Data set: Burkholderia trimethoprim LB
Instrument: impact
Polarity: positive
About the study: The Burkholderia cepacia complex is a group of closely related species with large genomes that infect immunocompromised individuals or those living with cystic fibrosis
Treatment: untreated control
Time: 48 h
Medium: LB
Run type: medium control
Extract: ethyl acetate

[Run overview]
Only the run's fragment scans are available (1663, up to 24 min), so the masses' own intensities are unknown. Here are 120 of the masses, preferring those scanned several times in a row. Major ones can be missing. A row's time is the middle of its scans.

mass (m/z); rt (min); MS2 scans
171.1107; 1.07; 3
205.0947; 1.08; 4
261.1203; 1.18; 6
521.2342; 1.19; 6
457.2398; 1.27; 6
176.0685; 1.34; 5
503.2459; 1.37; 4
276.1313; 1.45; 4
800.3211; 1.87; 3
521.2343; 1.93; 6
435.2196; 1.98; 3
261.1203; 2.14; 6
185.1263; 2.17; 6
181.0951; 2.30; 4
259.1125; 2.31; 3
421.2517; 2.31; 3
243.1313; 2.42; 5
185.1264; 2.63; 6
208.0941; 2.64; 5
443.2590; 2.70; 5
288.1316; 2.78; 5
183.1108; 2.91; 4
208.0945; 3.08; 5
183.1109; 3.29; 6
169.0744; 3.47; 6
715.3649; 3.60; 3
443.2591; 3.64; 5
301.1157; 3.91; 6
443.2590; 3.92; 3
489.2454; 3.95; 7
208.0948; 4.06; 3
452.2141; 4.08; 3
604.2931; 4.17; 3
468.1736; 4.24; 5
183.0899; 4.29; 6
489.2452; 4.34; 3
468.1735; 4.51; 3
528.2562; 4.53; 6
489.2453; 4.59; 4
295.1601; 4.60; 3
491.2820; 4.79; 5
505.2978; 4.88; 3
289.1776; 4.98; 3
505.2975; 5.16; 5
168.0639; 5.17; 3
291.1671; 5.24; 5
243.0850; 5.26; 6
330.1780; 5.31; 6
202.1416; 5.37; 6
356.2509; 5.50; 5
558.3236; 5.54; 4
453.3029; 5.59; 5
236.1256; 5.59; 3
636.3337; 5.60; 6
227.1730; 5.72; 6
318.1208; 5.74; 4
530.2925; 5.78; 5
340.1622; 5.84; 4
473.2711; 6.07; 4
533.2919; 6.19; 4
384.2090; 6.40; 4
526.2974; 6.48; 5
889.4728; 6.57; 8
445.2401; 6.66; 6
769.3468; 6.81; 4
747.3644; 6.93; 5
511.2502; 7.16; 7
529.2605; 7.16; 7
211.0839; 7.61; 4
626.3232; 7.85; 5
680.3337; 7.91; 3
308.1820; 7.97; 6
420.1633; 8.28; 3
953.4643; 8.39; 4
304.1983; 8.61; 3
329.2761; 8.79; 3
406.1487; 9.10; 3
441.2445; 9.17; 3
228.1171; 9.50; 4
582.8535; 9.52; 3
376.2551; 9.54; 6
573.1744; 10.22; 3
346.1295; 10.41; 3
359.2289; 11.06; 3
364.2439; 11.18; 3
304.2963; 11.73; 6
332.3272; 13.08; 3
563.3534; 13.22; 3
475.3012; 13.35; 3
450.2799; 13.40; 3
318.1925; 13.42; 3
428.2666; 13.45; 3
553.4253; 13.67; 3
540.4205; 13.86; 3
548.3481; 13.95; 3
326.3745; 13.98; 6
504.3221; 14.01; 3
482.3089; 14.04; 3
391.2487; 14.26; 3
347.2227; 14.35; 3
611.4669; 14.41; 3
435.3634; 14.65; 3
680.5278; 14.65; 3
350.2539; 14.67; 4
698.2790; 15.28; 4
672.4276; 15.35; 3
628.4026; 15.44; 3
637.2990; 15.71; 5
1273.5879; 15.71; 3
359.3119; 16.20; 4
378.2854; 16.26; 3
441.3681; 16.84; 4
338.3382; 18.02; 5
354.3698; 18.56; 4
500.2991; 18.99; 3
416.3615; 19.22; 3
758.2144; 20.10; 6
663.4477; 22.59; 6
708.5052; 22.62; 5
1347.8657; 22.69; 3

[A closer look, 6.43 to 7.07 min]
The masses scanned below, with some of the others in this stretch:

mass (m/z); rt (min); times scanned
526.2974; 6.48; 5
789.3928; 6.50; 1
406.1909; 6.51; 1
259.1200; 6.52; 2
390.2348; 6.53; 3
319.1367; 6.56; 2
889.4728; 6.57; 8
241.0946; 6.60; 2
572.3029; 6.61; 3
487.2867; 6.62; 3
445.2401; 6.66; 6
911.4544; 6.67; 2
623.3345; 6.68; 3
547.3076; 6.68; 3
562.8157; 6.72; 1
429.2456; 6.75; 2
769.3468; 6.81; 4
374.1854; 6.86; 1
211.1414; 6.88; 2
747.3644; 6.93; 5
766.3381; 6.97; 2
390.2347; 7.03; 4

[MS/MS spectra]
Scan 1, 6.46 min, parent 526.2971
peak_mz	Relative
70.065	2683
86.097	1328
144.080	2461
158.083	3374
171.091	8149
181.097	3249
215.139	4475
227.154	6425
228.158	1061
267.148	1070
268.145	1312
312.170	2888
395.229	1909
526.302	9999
Tentative composition C28H40N5O5+. (p = 0.66).
Peak assignments:
- 70.065 C4H8N+
- 86.097 C5H12N+
- 144.080 C10H10N+
- 158.083 C10H10N2+•
- 171.091 C11H11N2+
- 181.097 C9H13N2O2+
- 215.139 C10H19N2O3+
- 227.154 C15H19N2+
- 267.148 C17H19N2O+
- 268.145 C18H20O2+•
- 312.170 C18H22N3O2+
- 395.229 C19H31N4O5+ (loss of C9H9N)
- 526.302 C28H40N5O5+ (precursor)
Chance of each structure for C28H39N5O5 [M+H]+:
- CC(C)CC1NC(C(=O)NCC(=O)N2CCCC2C(=O)NC(C(=O)O)C(C)C)Cc2c[nH]c3cccc1c23 (in silico) (0.11)
- other (0.89)

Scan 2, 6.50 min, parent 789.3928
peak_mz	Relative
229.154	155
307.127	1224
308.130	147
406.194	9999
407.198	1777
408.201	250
Tentative composition C36H58N6NaO12+. (p = 0.51)

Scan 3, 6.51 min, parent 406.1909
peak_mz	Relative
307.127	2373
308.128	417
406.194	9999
Likely formula C18H29N3O6 ([M+Na]+, ion C18H29N3NaO6+). (p = 0.99).
Peak assignments:
- 307.127 C13H20N2NaO5+ (loss of C5H9NO)
- 406.194 C18H29N3NaO6+ (precursor)

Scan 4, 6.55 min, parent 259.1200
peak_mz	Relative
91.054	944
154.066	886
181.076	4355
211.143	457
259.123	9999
Likely formula C18H14N2 ([M+H]+, ion C18H15N2+). (p = 0.99).
Peak assignments:
- 91.054 C7H7+ (loss of C11H8N2)
- 154.066 C11H8N+ (loss of C7H7N)
- 181.076 C12H9N2+ (loss of C6H6)
- 259.123 C18H15N2+ (precursor)
Chance of each structure for C18H14N2 [M+H]+:
- 1-benzyl-9H-pyrido[3,4-b]indole, c1ccc(Cc2nccc3c2[nH]c2ccccc23)cc1 (0.16)
- Marinoquinoline C, c1ccc(Cc2nc3ccccc3c3cc[nH]c23)cc1 (0.07)
- other (0.77)

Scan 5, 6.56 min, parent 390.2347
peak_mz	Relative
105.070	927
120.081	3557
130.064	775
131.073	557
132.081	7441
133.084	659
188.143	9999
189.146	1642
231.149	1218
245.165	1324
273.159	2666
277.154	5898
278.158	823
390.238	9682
Tentative composition C21H32N3O4+. (p = 0.78).
Peak assignments:
- 105.070 C8H9+
- 120.081 C8H10N+
- 130.064 C9H8N+
- 132.081 C9H10N+
- 188.143 C13H18N+
- 231.149 C14H19N2O+ (loss of C7H13NO3)
- 245.165 C15H21N2O+ (loss of C6H11NO3)
- 273.159 C16H21N2O2+ (loss of C5H11NO2)
- 277.154 C15H21N2O3+ (loss of C6H11NO)
- 390.238 C21H32N3O4+ (precursor)

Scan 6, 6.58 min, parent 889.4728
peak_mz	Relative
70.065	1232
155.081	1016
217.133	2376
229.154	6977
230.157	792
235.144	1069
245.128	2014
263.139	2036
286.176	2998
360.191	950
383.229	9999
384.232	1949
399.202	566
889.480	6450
[M+H]+ of C46H64N8O10; a weak lead is CCC(C)C(NC(=O)C1CCCN1C(=O)CNC(=O)C1CCCN1C(=O)C(Cc1ccccc1)NC(=O)C1CCCN1C(=O)C(Cc1ccc(O)cc1)NC(=O)C(N)C(C)C)C(=O)O or something close to it. (p = 0.51). Class: Carboxylic acids and derivatives.
Peak assignments:
- 70.065 C4H8N+
- 155.081 C7H11N2O2+
- 217.133 C13H17N2O+
- 229.154 C11H21N2O3+
- 235.144 C13H19N2O2+
- 245.128 C14H17N2O2+
- 263.139 C14H19N2O3+
- 286.176 C13H24N3O4+
- 889.480 C46H65N8O10+ (precursor)
Chance of each structure for C46H64N8O10 [M+H]+:
- CCC(C)C(NC(=O)C1CCCN1C(=O)CNC(=O)C1CCCN1C(=O)C(Cc1ccccc1)NC(=O)C1CCCN1C(=O)C(Cc1ccc(O)cc1)NC(=O)C(N)C(C)C)C(=O)O (0.38)
- other (0.62)

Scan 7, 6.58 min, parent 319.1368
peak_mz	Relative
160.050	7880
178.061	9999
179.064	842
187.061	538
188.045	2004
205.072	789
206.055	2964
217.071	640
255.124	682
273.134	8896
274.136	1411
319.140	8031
Likely formula C15H18N4O4 ([M+H]+, ion C15H19N4O4+). (p = 0.98).
Peak assignments:
- 160.050 C8H6N3O+ (loss of C7H13NO3)
- 178.061 C8H8N3O2+ (loss of C7H11NO2)
- 187.061 C9H7N4O+ (loss of C6H12O3)
- 188.045 C9H6N3O2+ (loss of C6H13NO2)
- 205.072 C9H9N4O2+ (loss of C6H10O2)
- 206.055 C9H8N3O3+ (loss of C6H11NO)
- 217.071 C10H9N4O2+ (loss of C5H10O2)
- 255.124 C14H15N4O+ (loss of CH2O2 + H2O)
- 273.134 C14H17N4O2+ (loss of CH2O2)
- 319.140 C15H19N4O4+ (precursor)

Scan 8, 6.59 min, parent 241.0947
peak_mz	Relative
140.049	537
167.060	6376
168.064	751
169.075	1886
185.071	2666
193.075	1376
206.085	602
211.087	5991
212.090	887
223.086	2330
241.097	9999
Likely formula C14H12N2O2 ([M+H]+, ion C14H13N2O2+). (p = 1.00).
Peak assignments:
- 140.049 C10H6N+ (loss of C4H7NO2)
- 167.060 C11H7N2+ (loss of C3H6O2)
- 185.071 C11H9N2O+ (loss of C3H4O)
- 193.075 C13H9N2+ (loss of CH4O2)
- 211.087 C13H11N2O+ (loss of CH2O)
- 223.086 C14H11N2O+ (loss of H2O)
- 241.097 C14H13N2O2+ (precursor)
Chance of each structure for C14H12N2O2 [M+H]+:
- 3-hydroxy-1-(9H-pyrido[3,4-b]indol-1-yl)propan-1-one, O=C(CCO)c1nccc2c1[nH]c1ccccc12 (in silico) (0.19)
- other (0.81)

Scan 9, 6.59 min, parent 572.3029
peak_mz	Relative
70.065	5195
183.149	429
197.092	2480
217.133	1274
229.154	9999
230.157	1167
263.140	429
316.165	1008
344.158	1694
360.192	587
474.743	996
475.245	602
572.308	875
Likely formula C29H41N5O7 ([M+H]+, ion C29H42N5O7+). (p = 0.92).
Peak assignments:
- 70.065 C4H8N+
- 183.149 C10H19N2O+
- 197.092 C9H13N2O3+
- 217.133 C13H17N2O+
- 229.154 C11H21N2O3+
- 316.165 C17H22N3O3+
- 344.158 C15H24N2O7+•
- 360.192 C19H26N3O4+
- 475.245 C25H35N2O7+ (loss of C4H7N3)
- 572.308 C29H42N5O7+ (precursor)

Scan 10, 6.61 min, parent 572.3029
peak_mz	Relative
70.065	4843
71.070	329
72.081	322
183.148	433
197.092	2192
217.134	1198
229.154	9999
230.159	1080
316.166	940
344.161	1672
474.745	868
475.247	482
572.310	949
Likely formula C29H41N5O7 ([M+H]+, ion C29H42N5O7+). (p = 0.92).
Peak assignments:
- 70.065 C4H8N+
- 183.148 C10H19N2O+
- 197.092 C9H13N2O3+
- 217.134 C13H17N2O+
- 229.154 C11H21N2O3+
- 316.166 C17H22N3O3+
- 344.161 C18H22N3O4+
- 572.310 C29H42N5O7+ (precursor)

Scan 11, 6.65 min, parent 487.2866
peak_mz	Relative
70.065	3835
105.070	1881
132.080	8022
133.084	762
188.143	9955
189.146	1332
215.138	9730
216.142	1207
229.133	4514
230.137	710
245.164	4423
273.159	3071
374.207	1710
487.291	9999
Likely formula C26H38N4O5 ([M+H]+, ion C26H39N4O5+). (p = 0.76).
Peak assignments:
- 70.065 C4H8N+
- 105.070 C8H9+
- 132.080 C9H10N+
- 188.143 C13H18N+
- 215.138 C10H19N2O3+
- 229.133 C14H17N2O+
- 245.164 C15H21N2O+
- 273.159 C16H21N2O2+
- 374.207 C20H28N3O4+ (loss of C6H11NO)
- 487.291 C26H39N4O5+ (precursor)

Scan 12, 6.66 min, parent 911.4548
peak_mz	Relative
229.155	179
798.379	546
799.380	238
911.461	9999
[M+Na]+ of C46H64N8O10; a weak lead is CCC(C)C(NC(=O)C1CCCN1C(=O)CNC(=O)C1CCCN1C(=O)C(Cc1ccccc1)NC(=O)C1CCCN1C(=O)C(Cc1ccc(O)cc1)NC(=O)C(N)C(C)C)C(=O)O or something close to it. Another ion of the same compound would help confirm this. (p = 0.50)

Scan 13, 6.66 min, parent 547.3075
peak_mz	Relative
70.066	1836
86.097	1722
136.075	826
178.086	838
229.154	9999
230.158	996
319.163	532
Likely formula C28H42N4O7 ([M+H]+, ion C28H43N4O7+). (p = 0.98).
Peak assignments:
- 70.066 C4H8N+
- 86.097 C5H12N+
- 136.075 C8H10NO+
- 178.086 C10H12NO2+
- 229.154 C11H21N2O3+

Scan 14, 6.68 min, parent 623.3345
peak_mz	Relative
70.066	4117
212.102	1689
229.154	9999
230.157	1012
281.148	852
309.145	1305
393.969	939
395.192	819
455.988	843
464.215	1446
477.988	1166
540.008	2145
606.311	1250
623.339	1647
Tentative composition C29H47N6O9+. (p = 0.81).
Peak assignments:
- 70.066 C4H8N+
- 212.102 C9H14N3O3+
- 229.154 C11H21N2O3+
- 395.192 C18H27N4O6+
- 606.311 C29H44N5O9+ (loss of NH3)
- 623.339 C29H47N6O9+ (precursor)

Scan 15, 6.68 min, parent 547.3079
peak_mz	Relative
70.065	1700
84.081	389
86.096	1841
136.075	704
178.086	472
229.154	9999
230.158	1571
Ion formula C28H43N4O7+; adduct and structure open. (p = 0.98).
Peak assignments:
- 70.065 C4H8N+
- 86.096 C5H12N+
- 136.075 C8H10NO+
- 178.086 C10H12NO2+
- 229.154 C11H21N2O3+

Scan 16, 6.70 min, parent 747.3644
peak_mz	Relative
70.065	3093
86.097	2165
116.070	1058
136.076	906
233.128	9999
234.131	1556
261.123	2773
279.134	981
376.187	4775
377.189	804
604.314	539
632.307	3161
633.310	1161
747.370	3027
Likely formula C39H50N6O9 ([M+H]+, ion C39H51N6O9+). (p = 0.99). Class: Polypeptides.
Peak assignments:
- 70.065 C4H8N+
- 86.097 C5H12N+
- 116.070 C5H10NO2+
- 136.076 C8H10NO+
- 233.128 C13H17N2O2+
- 261.123 C14H17N2O3+
- 376.187 C19H26N3O5+
- 632.307 C34H42N5O7+ (loss of C5H9NO2)
- 747.370 C39H51N6O9+ (precursor)
Chance of each structure for C39H50N6O9 [M+H]+:
- CC(C)CC(NC(=O)C(Cc1ccccc1)NC(=O)C1CCC(=O)N1)C(=O)N1CCCC1C(=O)NC(Cc1ccc(O)cc1)C(=O)N1CCCC1C(=O)O (in silico) (0.16)
- other (0.84)

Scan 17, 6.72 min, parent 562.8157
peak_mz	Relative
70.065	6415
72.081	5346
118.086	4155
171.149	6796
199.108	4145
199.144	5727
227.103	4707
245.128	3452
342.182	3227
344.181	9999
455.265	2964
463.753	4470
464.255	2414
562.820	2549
By mass alone: 171.149 C9H19N2O+, 118.086 C5H12NO2+, 72.081 C4H10N+, 70.065 C4H8N+. Often a marker: 70.065 (proline immonium); isomers are possible. Formula: undetermined. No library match.

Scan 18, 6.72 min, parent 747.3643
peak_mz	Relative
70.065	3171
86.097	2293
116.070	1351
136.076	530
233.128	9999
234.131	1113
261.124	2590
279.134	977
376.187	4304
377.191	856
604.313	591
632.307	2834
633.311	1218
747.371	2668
Likely formula C39H50N6O9 ([M+H]+, ion C39H51N6O9+). (p = 0.99).
Peak assignments:
- 70.065 C4H8N+
- 86.097 C5H12N+
- 116.070 C5H10NO2+
- 136.076 C8H10NO+
- 233.128 C13H17N2O2+
- 261.124 C14H17N2O3+
- 376.187 C19H26N3O5+
- 604.313 C33H42N5O6+ (loss of C6H9NO3)
- 632.307 C34H42N5O7+ (loss of C5H9NO2)
- 747.371 C39H51N6O9+ (precursor)
Chance of each structure for C39H50N6O9 [M+H]+:
- CC(C)CC(NC(=O)C(Cc1ccccc1)NC(=O)C1CCC(=O)N1)C(=O)N1CCCC1C(=O)NC(Cc1ccc(O)cc1)C(=O)N1CCCC1C(=O)O (in silico) (0.16)
- other (0.84)

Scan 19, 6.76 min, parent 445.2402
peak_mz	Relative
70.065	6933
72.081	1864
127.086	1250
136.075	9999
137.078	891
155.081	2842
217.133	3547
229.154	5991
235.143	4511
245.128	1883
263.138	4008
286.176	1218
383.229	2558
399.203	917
By mass alone: 155.081 C7H11N2O2+, 136.075 C8H10NO+, 127.086 C6H11N2O+, 72.081 C4H10N+, 70.065 C4H8N+. Often a marker: 136.075 (tyrosine immonium), 70.065 (proline immonium); isomers are possible. Formula candidates: C23H33N4O5+, score 0.31. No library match.

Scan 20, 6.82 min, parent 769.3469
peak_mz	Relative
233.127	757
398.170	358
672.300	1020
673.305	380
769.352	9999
Likely formula C39H50N6O9 ([M+Na]+, ion C39H50N6NaO9+). (p = 0.85). Class: Polypeptides. Another ion of the same compound would help confirm this.
Peak assignments:
- 233.127 C13H17N2O2+
- 398.170 C21H24N3O5+
- 769.352 C39H50N6NaO9+ (precursor)

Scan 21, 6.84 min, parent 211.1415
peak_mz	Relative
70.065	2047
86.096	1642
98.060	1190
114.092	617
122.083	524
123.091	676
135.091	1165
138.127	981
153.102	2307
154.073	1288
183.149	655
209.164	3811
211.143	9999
Ion formula C11H19N2O2+; adduct and structure open. (p = 0.97). Class: Carboxylic acids and derivatives.
Peak assignments:
- 70.065 C4H8N+ (loss of C7H11NO2)
- 86.096 C5H12N+ (loss of C6H7NO2)
- 98.060 C5H8NO+ (loss of C6H11NO)
- 114.092 C6H12NO+ (loss of C5H7NO)
- 122.083 C7H10N2+•
- 123.091 C7H11N2+ (loss of C4H8O2)
- 135.091 C8H11N2+ (loss of C3H8O2)
- 138.127 C9H16N+ (loss of C2H3NO2)
- 153.102 C8H13N2O+ (loss of C3H6O)
- 154.073 C7H10N2O2+•
- 183.149 C10H19N2O+ (loss of CO)
- 211.143 C11H19N2O2+ (precursor)

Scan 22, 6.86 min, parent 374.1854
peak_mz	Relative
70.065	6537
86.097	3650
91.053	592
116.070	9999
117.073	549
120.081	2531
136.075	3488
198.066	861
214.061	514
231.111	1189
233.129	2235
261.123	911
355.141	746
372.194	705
By mass alone: 120.081 C8H10N+, 116.070 C5H10NO2+, 86.097 C5H12N+, 70.065 C4H8N+. Often a marker: 120.081 (phenylalanine immonium), 86.097 (leucine or isoleucine immonium), 70.065 (proline immonium); isomers are possible. Formula candidates: C20H28N3O2S+, score 0.15. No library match.

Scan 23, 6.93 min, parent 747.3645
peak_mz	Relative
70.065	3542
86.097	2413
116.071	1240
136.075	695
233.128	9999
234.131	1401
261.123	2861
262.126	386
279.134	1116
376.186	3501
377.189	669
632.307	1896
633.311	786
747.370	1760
Likely formula C39H50N6O9 ([M+H]+, ion C39H51N6O9+). (p = 0.99).
Peak assignments:
- 70.065 C4H8N+
- 86.097 C5H12N+
- 116.071 C5H10NO2+
- 136.075 C8H10NO+
- 233.128 C13H17N2O2+
- 261.123 C14H17N2O3+
- 376.186 C19H26N3O5+
- 632.307 C34H42N5O7+ (loss of C5H9NO2)
- 747.370 C39H51N6O9+ (precursor)
Chance of each structure for C39H50N6O9 [M+H]+:
- CC(C)CC(NC(=O)C(Cc1ccccc1)NC(=O)C1CCC(=O)N1)C(=O)N1CCCC1C(=O)NC(Cc1ccc(O)cc1)C(=O)N1CCCC1C(=O)O (in silico) (0.16)
- other (0.84)

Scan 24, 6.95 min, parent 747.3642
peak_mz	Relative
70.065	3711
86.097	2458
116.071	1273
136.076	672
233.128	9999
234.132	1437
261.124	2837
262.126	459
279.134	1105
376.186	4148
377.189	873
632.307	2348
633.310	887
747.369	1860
Likely formula C39H50N6O9 ([M+H]+, ion C39H51N6O9+). (p = 0.99).
Peak assignments:
- 70.065 C4H8N+
- 86.097 C5H12N+
- 116.071 C5H10NO2+
- 136.076 C8H10NO+
- 233.128 C13H17N2O2+
- 261.124 C14H17N2O3+
- 279.134 C14H19N2O4+
- 376.186 C19H26N3O5+
- 632.307 C34H42N5O7+ (loss of C5H9NO2)
- 747.369 C39H51N6O9+ (precursor)
Chance of each structure for C39H50N6O9 [M+H]+:
- CC(C)CC(NC(=O)C(Cc1ccccc1)NC(=O)C1CCC(=O)N1)C(=O)N1CCCC1C(=O)NC(Cc1ccc(O)cc1)C(=O)N1CCCC1C(=O)O (in silico) (0.16)
- other (0.84)

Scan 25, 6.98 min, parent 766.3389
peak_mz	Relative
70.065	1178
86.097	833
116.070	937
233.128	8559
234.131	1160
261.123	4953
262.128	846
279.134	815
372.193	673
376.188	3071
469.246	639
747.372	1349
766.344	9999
By mass alone: 116.070 C5H10NO2+, 86.097 C5H12N+, 70.065 C4H8N+. Formula: undetermined. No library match.

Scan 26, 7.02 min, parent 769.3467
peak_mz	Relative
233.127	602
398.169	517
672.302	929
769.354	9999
Likely formula C39H50N6O9 ([M+Na]+, ion C39H50N6NaO9+). Another ion of the same compound would help confirm this. (p = 0.91).
Peak assignments:
- 233.127 C13H17N2O2+
- 672.302 C36H42N5O8+ (loss of C3H8NNaO)
- 769.354 C39H50N6NaO9+ (precursor)

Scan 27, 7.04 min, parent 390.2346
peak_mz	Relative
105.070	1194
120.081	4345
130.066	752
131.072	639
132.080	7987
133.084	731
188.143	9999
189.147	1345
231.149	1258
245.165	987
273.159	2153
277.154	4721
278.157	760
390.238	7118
Tentative composition C21H32N3O4+. (p = 0.78).
Peak assignments:
- 105.070 C8H9+
- 120.081 C8H10N+
- 130.066 C9H8N+
- 132.080 C9H10N+
- 188.143 C13H18N+
- 231.149 C14H19N2O+ (loss of C7H13NO3)
- 245.165 C15H21N2O+ (loss of C6H11NO3)
- 273.159 C16H21N2O2+ (loss of C5H11NO2)
- 277.154 C15H21N2O3+ (loss of C6H11NO)
- 390.238 C21H32N3O4+ (precursor)

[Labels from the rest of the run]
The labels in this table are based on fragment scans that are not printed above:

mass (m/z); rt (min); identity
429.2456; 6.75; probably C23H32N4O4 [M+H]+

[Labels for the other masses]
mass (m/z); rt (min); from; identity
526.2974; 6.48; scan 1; tentatively C28H40N5O5+
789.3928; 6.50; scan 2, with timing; probably [2M+Na]+ of the molecule that gives 406.1909 (C18H29N3O6)
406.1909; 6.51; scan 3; probably C18H29N3O6 [M+Na]+
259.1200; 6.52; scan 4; probably C18H14N2 [M+H]+
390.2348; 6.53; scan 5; tentatively C21H32N3O4+
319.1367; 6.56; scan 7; probably C15H18N4O4 [M+H]+
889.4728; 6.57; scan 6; tentatively CCC(C)C(NC(=O)C1CCCN1C(=O)CNC(=O)C1CCCN1C(=O)C(Cc1ccccc1)NC(=O)C1CCCN1C(=O)C(Cc1ccc(O)cc1)NC(=O)C(N)C(C)C)C(=O)O or an isomer, C46H64N8O10 [M+H]+
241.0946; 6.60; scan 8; probably C14H12N2O2 [M+H]+
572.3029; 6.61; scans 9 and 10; probably C29H41N5O7 [M+H]+
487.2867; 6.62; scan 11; probably C26H38N4O5 [M+H]+
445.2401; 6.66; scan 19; unassigned
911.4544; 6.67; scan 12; tentatively CCC(C)C(NC(=O)C1CCCN1C(=O)CNC(=O)C1CCCN1C(=O)C(Cc1ccccc1)NC(=O)C1CCCN1C(=O)C(Cc1ccc(O)cc1)NC(=O)C(N)C(C)C)C(=O)O or an isomer, C46H64N8O10 [M+Na]+
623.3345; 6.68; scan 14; tentatively C29H47N6O9+
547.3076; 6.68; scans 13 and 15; probably C28H42N4O7 [M+H]+
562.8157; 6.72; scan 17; unassigned
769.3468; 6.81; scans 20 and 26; probably C39H50N6O9 [M+Na]+
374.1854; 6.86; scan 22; unassigned
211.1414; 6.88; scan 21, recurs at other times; C11H19N2O2+ (perhaps background, or a peak's tail)
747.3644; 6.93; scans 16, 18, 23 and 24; probably C39H50N6O9 [M+H]+
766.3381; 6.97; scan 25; unassigned
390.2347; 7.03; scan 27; tentatively C21H32N3O4+

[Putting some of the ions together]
- At 6.51 min, 2 masses probably come from one molecule, C18H29N3O6: 406.1909 [M+Na]+ and 789.3928 [2M+Na]+.